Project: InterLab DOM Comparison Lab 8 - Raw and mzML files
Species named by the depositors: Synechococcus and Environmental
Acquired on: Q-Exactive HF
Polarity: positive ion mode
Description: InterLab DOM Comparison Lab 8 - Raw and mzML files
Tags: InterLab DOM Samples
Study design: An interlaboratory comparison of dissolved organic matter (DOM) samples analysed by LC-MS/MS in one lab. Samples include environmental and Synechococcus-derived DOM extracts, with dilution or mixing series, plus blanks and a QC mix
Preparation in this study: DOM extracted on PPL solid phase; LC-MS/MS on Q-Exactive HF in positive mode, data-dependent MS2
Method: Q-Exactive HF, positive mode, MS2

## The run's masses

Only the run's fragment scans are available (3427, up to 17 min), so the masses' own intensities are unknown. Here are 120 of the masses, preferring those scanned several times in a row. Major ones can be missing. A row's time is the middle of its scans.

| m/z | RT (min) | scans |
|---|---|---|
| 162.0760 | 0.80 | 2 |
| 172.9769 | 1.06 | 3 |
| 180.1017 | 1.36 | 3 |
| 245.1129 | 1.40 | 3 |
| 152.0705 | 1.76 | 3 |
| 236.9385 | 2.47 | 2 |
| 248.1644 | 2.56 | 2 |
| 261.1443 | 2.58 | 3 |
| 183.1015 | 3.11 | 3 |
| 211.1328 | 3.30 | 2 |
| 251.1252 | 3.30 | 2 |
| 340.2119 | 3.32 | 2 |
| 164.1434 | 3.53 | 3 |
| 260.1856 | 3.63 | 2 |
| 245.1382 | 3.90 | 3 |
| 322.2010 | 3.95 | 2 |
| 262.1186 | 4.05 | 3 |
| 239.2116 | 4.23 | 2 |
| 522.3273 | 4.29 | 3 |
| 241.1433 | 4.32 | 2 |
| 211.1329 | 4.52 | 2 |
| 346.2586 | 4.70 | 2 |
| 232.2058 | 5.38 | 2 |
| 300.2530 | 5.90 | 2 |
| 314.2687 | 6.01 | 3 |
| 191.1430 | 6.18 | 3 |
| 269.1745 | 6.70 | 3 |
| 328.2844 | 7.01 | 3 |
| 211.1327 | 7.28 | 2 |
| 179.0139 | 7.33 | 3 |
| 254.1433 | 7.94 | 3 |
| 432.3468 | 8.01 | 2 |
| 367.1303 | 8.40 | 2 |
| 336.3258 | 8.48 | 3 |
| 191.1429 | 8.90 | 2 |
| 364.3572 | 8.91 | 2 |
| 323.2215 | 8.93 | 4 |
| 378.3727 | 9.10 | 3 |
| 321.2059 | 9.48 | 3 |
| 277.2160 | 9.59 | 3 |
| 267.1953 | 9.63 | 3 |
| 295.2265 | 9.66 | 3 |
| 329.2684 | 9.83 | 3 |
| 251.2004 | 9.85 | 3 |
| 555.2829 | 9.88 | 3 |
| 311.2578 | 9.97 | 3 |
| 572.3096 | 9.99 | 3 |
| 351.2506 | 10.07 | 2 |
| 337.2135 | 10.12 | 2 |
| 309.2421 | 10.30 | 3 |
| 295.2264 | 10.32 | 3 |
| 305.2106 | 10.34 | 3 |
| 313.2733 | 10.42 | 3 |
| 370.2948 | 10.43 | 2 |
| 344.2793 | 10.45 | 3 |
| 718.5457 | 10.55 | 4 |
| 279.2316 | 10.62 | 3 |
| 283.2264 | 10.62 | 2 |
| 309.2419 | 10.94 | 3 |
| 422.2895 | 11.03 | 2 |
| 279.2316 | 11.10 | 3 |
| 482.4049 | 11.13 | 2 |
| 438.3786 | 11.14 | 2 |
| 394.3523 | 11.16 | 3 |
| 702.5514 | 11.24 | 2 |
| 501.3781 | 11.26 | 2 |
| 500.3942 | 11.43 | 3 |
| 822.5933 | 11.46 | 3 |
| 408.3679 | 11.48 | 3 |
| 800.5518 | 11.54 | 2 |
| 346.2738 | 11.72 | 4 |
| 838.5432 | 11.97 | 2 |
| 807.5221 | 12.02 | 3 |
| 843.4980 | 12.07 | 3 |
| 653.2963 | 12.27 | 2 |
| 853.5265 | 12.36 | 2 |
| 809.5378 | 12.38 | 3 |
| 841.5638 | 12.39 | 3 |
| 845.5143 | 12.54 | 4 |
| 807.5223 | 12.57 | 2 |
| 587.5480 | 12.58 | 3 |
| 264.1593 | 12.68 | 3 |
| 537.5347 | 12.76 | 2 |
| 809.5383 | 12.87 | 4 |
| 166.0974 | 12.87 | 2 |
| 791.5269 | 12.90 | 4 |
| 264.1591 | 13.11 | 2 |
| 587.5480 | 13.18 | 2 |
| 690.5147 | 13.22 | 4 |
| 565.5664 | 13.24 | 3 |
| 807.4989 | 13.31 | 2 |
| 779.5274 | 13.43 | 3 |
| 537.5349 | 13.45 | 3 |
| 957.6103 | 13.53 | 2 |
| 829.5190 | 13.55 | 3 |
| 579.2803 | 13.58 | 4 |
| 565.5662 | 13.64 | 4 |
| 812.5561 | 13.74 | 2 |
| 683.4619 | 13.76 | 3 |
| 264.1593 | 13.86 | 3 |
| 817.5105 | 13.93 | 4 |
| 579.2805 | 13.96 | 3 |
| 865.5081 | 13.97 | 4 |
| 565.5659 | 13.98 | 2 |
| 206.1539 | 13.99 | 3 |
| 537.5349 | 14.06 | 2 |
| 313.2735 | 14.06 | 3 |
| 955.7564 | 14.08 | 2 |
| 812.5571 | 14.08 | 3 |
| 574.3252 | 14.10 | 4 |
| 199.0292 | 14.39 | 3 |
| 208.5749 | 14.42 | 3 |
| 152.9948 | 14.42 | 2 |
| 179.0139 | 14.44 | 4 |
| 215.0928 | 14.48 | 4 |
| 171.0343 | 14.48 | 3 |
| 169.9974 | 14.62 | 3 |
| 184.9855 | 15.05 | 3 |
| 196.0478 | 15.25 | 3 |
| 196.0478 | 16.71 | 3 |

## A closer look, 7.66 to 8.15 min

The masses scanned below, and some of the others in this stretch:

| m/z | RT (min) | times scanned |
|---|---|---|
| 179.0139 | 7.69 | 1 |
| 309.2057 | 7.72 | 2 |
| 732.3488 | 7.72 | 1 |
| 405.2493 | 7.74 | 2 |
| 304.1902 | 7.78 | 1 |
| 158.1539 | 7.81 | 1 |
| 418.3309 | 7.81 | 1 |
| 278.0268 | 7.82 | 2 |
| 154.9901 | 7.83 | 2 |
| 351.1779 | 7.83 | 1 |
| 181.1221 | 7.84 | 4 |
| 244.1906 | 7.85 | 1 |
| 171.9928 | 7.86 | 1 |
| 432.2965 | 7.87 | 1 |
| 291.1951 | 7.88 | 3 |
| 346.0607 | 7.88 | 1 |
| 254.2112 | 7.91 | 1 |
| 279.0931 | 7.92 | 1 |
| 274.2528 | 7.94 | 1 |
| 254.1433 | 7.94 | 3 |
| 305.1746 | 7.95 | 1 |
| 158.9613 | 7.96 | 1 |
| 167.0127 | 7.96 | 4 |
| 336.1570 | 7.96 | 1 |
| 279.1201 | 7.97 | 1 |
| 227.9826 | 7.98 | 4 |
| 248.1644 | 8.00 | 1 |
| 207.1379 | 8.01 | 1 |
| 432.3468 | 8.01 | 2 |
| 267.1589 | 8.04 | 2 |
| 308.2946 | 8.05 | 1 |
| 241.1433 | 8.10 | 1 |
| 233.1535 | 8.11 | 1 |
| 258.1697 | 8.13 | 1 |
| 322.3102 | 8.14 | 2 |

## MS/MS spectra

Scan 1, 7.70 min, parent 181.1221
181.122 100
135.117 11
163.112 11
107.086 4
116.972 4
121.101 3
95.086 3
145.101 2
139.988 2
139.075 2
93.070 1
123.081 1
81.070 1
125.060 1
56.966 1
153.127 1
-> Neutral formula C11H16O2 ([M+H]+); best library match Dihydroactinidiolide, SMILES CC1(C)CCCC2(C)OC(=O)C=C12.
Assigned peaks:
  181.122 precursor
  163.112 C11H15O+ (loss of H2O)
  153.127 C10H17O+ (loss of CO)
  145.101 C11H13+ (loss of 2 H2O)
  139.075 C8H11O2+ (loss of C3H6)
  135.117 C10H15+ (loss of CH2O2)
  125.060 C7H9O2+ (loss of C4H8)
  123.081 C8H11O+ (loss of C3H6O)
  121.101 C9H13+ (loss of C2H4O2)
  107.086 C8H11+ (loss of C3H6O2)
  95.086 C7H11+ (loss of C4H6O2)
  93.070 C7H9+ (loss of C4H8O2)
  81.070 C6H9+ (loss of C5H8O2)

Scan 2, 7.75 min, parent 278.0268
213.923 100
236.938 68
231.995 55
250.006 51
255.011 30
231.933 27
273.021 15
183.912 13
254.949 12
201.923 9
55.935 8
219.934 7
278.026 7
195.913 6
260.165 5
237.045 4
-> Likely inorganic or metal-containing ion. (p = 0.80)

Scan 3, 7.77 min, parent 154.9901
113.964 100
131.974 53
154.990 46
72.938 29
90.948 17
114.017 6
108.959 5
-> Likely inorganic or metal-containing ion. (p = 0.80)

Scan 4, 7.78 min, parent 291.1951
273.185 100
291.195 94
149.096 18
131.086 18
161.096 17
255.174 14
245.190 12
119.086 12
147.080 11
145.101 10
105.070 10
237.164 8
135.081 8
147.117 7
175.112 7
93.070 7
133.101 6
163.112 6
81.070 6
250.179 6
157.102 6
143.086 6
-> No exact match. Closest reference: 14 alpha-hydroxytestosterone, CC12CCC(=O)C=C1CCC1C2CCC2(C)C(O)CCC12O ([M+H]+ 305.2111), shifted by -14.0157 (-CH2). 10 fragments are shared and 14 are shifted. That gives C18H26O3 ([M+H]+). The scaffold is a hypothesis.
Assigned peaks:
  291.195 precursor
  273.185 C18H25O2+ (loss of H2O)
  255.174 C18H23O+ (loss of 2 H2O)
  237.164 C18H21+ (loss of 3 H2O)
  175.112 C12H15O+ (loss of C6H12O2)
  163.112 C11H15O+ (loss of C7H12O2)
  161.096 C11H13O+ (loss of C7H14O2)
  157.102 C12H13+ (loss of C6H14O3)
  149.096 C10H13O+ (loss of C8H14O2)
  147.117 C11H15+ (loss of C7H12O3)
  147.080 C10H11O+ (loss of C8H16O2)
  145.101 C11H13+ (loss of C7H14O3)
  143.086 C11H11+ (loss of C7H16O3)
  133.101 C10H13+ (loss of C8H14O3)
  131.086 C10H11+ (loss of C8H16O3)
  119.086 C9H11+ (loss of C9H16O3)
  105.070 C8H9+ (loss of C10H18O3)
  93.070 C7H9+ (loss of C11H18O3)
  81.070 C6H9+

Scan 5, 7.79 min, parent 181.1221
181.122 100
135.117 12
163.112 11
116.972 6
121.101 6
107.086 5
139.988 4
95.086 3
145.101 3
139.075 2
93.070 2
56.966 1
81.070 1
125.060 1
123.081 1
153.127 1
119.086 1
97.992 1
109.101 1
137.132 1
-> [M+H]+ of C11H16O2; best candidate, uncertain: Dihydroactinidiolide, CC1(C)CCCC2(C)OC(=O)C=C12. (p = 0.64).
Candidates for C11H16O2 [M+H]+, with the chance of each:
  64% Dihydroactinidiolide, CC1(C)CCCC2(C)OC(=O)C=C12
  36% something else
Assigned peaks:
  181.122 precursor
  163.112 C11H15O+ (loss of H2O)
  153.127 C10H17O+ (loss of CO)
  145.101 C11H13+ (loss of 2 H2O)
  139.075 C8H11O2+ (loss of C3H6)
  137.132 C10H17+ (loss of CO2)
  135.117 C10H15+ (loss of CH2O2)
  125.060 C7H9O2+ (loss of C4H8)
  123.081 C8H11O+ (loss of C3H6O)
  121.101 C9H13+ (loss of C2H4O2)
  119.086 C9H11+ (loss of C2H6O2)
  109.101 C8H13+ (loss of C3H4O2)
  107.086 C8H11+ (loss of C3H6O2)
  95.086 C7H11+ (loss of C4H6O2)
  93.070 C7H9+ (loss of C4H8O2)
  81.070 C6H9+ (loss of C5H8O2)

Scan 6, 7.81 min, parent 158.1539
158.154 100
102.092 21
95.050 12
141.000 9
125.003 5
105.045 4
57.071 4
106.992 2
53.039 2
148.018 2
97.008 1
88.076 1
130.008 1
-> Composition C9H20NO+; not identified further. This scan alone may not settle the call.

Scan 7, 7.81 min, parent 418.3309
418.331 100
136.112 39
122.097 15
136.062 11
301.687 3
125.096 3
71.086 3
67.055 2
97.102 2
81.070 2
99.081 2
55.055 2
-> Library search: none. Tentative formulas, best first: C26H44NO3+, score 0.79. The first would be C26H43NO3 as [M+H]+. Under C26H44NO3+: fragment formulas: 136.112 C9H14N+, 125.096 C8H13O+, 122.097 C8H12N+, 99.081 C6H11O+, 97.102 C7H13+, 81.070 C6H9+, 71.086 C5H11+, 67.055 C5H7+, 55.055 C4H7+.

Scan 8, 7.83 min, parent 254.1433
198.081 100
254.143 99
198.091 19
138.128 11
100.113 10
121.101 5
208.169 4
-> [M+H]+ of C11H19N5S, probably Irgarol, CSc1nc(NC2CC2)nc(NC(C)(C)C)n1. (p = 0.89).
Candidates for C11H19N5S [M+H]+, with the chance of each:
  89% Irgarol, CSc1nc(NC2CC2)nc(NC(C)(C)C)n1
  11% something else
Assigned peaks:
  254.143 precursor
  198.081 C7H12N5S+ (loss of C4H8)
  138.128 C9H16N+ (loss of C2H4N4S)
  100.113 C6H14N+ (loss of C5H6N4S)

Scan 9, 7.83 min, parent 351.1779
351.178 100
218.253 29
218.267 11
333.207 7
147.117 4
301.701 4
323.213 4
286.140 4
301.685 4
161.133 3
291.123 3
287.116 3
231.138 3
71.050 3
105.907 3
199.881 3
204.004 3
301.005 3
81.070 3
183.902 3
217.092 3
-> Best ion formula, uncertain: C17H28NaO6+. This ion alone may not settle the call.

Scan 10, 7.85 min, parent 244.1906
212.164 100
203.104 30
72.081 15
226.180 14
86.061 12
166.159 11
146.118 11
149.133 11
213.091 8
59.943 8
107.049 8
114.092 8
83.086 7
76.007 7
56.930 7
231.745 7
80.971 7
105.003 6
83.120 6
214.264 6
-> Ion C13H26NO3+, likely [M+H]+ of C13H25NO3; structure open. (p = 0.87).
Assigned peaks:
  226.180 C13H24NO2+ (loss of H2O)
  212.164 C12H22NO2+ (loss of CH4O)
  166.159 C11H20N+ (loss of C2H6O3)
  149.133 C11H17+
  146.118 C7H16NO2+ (loss of C6H10O)
  114.092 C6H12NO+ (loss of C7H14O2)
  107.049 C7H7O+
  86.061 C4H8NO+ (loss of C9H18O2)
  83.086 C6H11+ (loss of C7H15NO3)
  72.081 C4H10N+ (loss of C9H16O3)

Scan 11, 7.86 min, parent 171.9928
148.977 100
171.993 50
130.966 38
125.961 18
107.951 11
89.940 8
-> Likely inorganic or metal-containing ion. (p = 0.80)

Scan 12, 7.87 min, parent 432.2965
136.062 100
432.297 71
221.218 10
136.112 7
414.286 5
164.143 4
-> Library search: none. Tentative formulas, best first: C23H38N5O3+, score 0.57. The first would be C23H37N5O3 as [M+H]+. Under C23H38N5O3+: fragment formulas: 414.286 C23H36N5O2+, 164.143 C11H18N+, 136.112 C9H14N+, 136.062 C5H6N5+.

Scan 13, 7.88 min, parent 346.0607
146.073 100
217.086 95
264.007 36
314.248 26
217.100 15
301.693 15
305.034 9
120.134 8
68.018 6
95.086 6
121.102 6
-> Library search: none. No formula scored well. Low-mass fragments fit 121.102 C9H13+, 95.086 C7H11+.

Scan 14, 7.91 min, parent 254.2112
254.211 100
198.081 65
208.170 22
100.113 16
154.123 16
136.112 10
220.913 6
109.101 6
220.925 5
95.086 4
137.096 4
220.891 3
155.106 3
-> Best ion formula, uncertain: C15H28NO2+.

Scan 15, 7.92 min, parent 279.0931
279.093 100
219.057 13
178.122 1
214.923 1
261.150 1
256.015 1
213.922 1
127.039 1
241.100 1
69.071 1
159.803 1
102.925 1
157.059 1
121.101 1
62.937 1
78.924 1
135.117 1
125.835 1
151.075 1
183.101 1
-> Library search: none. No formula scored well.

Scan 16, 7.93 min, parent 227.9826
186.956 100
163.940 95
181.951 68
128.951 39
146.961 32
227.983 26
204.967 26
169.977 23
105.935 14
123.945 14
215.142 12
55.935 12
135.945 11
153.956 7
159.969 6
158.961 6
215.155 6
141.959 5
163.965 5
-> Likely inorganic or metal-containing ion. (p = 0.80)

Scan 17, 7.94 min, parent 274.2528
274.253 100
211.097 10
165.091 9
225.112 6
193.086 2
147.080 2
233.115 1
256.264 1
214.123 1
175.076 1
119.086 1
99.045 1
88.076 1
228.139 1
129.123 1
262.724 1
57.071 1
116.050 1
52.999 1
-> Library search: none. No formula scored well. Low-mass fragments fit 119.086 C9H11+.

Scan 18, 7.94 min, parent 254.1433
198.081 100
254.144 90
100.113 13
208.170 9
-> C11H19N5S, seen as [M+H]+; assigned to Irgarol, CSc1nc(NC2CC2)nc(NC(C)(C)C)n1. (p = 0.92).
Candidates for C11H19N5S [M+H]+, with the chance of each:
  92% Irgarol, CSc1nc(NC2CC2)nc(NC(C)(C)C)n1
  8% something else
Assigned peaks:
  254.144 precursor
  198.081 C7H12N5S+ (loss of C4H8)
  100.113 C6H14N+ (loss of C5H6N4S)

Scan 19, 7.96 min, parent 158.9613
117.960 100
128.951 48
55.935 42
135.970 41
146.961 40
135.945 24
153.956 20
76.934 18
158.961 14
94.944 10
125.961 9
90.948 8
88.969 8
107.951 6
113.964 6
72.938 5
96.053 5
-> Likely salt cluster ion. (p = 0.80)

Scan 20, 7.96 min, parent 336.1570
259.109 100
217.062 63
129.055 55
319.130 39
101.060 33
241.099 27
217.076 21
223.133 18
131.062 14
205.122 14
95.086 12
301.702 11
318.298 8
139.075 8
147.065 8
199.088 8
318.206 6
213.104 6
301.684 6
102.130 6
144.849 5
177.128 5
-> Ion C15H27ClNO5+, likely [M+NH4]+ of C15H23ClO5; structure open. (p = 0.75).
Assigned peaks:
  259.109 C13H20ClO3+ (loss of C2H7NO2)
  241.099 C13H18ClO2+
  223.133 C13H19O3+
  217.062 C10H14ClO3+ (loss of C5H13NO2)
  213.104 C12H18ClO+ (loss of C3H9NO4)
  205.122 C13H17O2+
  199.088 C11H16ClO+ (loss of C4H11NO4)
  177.128 C12H17O+
  147.065 C6H11O4+ (loss of C9H16ClNO)
  139.075 C8H11O2+ (loss of C7H16ClNO3)
  131.062 C7H12Cl+
  129.055 C6H9O3+
  101.060 C5H9O2+
  95.086 C7H11+

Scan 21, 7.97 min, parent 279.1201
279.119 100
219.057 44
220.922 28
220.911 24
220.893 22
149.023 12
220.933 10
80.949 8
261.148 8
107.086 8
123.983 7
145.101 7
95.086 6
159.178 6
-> Composition C13H20NaO5+; not identified further. This ion alone may not settle the call.

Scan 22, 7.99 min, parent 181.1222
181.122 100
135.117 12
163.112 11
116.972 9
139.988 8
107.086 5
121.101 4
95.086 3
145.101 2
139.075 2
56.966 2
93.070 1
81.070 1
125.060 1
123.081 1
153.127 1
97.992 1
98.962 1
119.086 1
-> [M+H]+ of C11H16O2; probably Dihydroactinidiolide, CC1(C)CCCC2(C)OC(=O)C=C12 or a near isomer. (p = 0.76).
Candidates for C11H16O2 [M+H]+, with the chance of each:
  22% Dihydroactinidiolide, CC1(C)CCCC2(C)OC(=O)C=C12
  78% something else
Assigned peaks:
  181.122 precursor
  163.112 C11H15O+ (loss of H2O)
  153.127 C10H17O+ (loss of CO)
  145.101 C11H13+ (loss of 2 H2O)
  139.075 C8H11O2+ (loss of C3H6)
  135.117 C10H15+ (loss of CH2O2)
  125.060 C7H9O2+ (loss of C4H8)
  123.081 C8H11O+ (loss of C3H6O)
  121.101 C9H13+ (loss of C2H4O2)
  119.086 C9H11+ (loss of C2H6O2)
  107.086 C8H11+ (loss of C3H6O2)
  95.086 C7H11+ (loss of C4H6O2)
  93.070 C7H9+ (loss of C4H8O2)
  81.070 C6H9+ (loss of C5H8O2)

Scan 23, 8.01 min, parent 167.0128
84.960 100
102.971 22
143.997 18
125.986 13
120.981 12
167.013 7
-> Likely inorganic or metal-containing ion. (p = 0.80)

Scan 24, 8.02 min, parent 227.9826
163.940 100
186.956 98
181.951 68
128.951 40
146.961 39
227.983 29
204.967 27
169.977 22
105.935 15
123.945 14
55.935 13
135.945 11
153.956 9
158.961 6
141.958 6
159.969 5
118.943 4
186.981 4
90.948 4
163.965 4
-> Likely inorganic or metal-containing ion. (p = 0.80)

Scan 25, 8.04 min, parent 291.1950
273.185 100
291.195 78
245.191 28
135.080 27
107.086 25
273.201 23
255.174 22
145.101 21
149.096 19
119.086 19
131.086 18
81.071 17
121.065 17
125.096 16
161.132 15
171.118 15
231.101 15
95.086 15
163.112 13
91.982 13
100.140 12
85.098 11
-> Composition C18H27O3+; not identified further. (p = 1.00).
Assigned peaks:
  291.195 precursor
  273.185 C18H25O2+ (loss of H2O)
  255.174 C18H23O+ (loss of 2 H2O)
  245.191 C17H25O+ (loss of CH2O2)
  171.118 C13H15+ (loss of C5H12O3)
  163.112 C11H15O+ (loss of C7H12O2)
  161.132 C12H17+ (loss of C6H10O3)
  149.096 C10H13O+ (loss of C8H14O2)
  145.101 C11H13+ (loss of C7H14O3)
  135.080 C9H11O+ (loss of C9H16O2)
  131.086 C10H11+ (loss of C8H16O3)
  125.096 C8H13O+ (loss of C10H14O2)
  121.065 C8H9O+ (loss of C10H18O2)
  119.086 C9H11+ (loss of C9H16O3)
  107.086 C8H11+ (loss of C10H16O3)
  95.086 C7H11+ (loss of C11H16O3)
  81.071 C6H9+

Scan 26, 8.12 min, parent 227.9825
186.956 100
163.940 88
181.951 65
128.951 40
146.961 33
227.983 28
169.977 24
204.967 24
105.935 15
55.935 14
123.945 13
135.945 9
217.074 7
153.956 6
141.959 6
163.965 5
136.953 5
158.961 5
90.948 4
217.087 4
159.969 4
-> Likely inorganic or metal-containing ion. (p = 0.80)

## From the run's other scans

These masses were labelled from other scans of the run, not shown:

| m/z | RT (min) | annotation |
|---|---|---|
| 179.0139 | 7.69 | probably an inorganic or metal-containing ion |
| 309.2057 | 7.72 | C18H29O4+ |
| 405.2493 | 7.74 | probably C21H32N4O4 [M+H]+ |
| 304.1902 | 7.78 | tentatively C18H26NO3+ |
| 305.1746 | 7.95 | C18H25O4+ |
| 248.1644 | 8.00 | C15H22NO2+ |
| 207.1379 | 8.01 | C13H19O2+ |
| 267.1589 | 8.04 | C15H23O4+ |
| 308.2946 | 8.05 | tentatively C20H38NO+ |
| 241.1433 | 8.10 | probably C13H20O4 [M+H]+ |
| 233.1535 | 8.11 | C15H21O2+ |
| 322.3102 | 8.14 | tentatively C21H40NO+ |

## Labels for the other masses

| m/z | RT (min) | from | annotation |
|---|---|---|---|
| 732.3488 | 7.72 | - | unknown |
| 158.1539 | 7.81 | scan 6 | probably C9H20NO+ |
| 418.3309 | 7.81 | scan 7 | unknown |
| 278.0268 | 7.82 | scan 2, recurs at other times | probably an inorganic or metal-containing ion (perhaps background, or a peak's tail) |
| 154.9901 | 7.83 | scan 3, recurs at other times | probably an inorganic or metal-containing ion (perhaps background, or a peak's tail) |
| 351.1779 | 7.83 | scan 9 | tentatively C17H28NaO6+ |
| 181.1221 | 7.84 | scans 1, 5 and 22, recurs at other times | putatively Dihydroactinidiolide, C11H16O2 [M+H]+ (perhaps background, or a peak's tail) |
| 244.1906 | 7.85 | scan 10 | probably C13H25NO3 [M+H]+ |
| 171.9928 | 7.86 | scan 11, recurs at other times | probably an inorganic or metal-containing ion (perhaps background, or a peak's tail) |
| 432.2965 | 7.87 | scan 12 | unknown |
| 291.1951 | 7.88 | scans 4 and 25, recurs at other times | probably C18H26O3 [M+H]+ (perhaps background, or a peak's tail) |
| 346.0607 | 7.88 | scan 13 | unknown |
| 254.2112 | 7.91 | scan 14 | tentatively C15H28NO2+ |
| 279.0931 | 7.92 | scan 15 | unknown |
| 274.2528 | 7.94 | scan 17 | unknown |
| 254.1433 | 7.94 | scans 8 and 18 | likely Irgarol, C11H19N5S [M+H]+ |
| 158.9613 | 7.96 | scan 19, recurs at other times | probably a salt cluster ion (perhaps background, or a peak's tail) |
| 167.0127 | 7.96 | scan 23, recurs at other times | probably an inorganic or metal-containing ion (perhaps background, or a peak's tail) |
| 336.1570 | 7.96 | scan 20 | probably C15H23ClO5 [M+NH4]+ |
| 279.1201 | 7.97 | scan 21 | probably C13H20NaO5+ |
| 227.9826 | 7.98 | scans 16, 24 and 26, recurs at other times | probably an inorganic or metal-containing ion (perhaps background, or a peak's tail) |
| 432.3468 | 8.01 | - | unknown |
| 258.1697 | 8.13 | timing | probably [M+NH4]+ of the molecule that gives 241.1433 (C13H20O4) |

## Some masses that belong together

- At 8.10 min, 2 masses probably come from one molecule, C13H20O4: 241.1433 [M+H]+ and 258.1697 [M+NH4]+.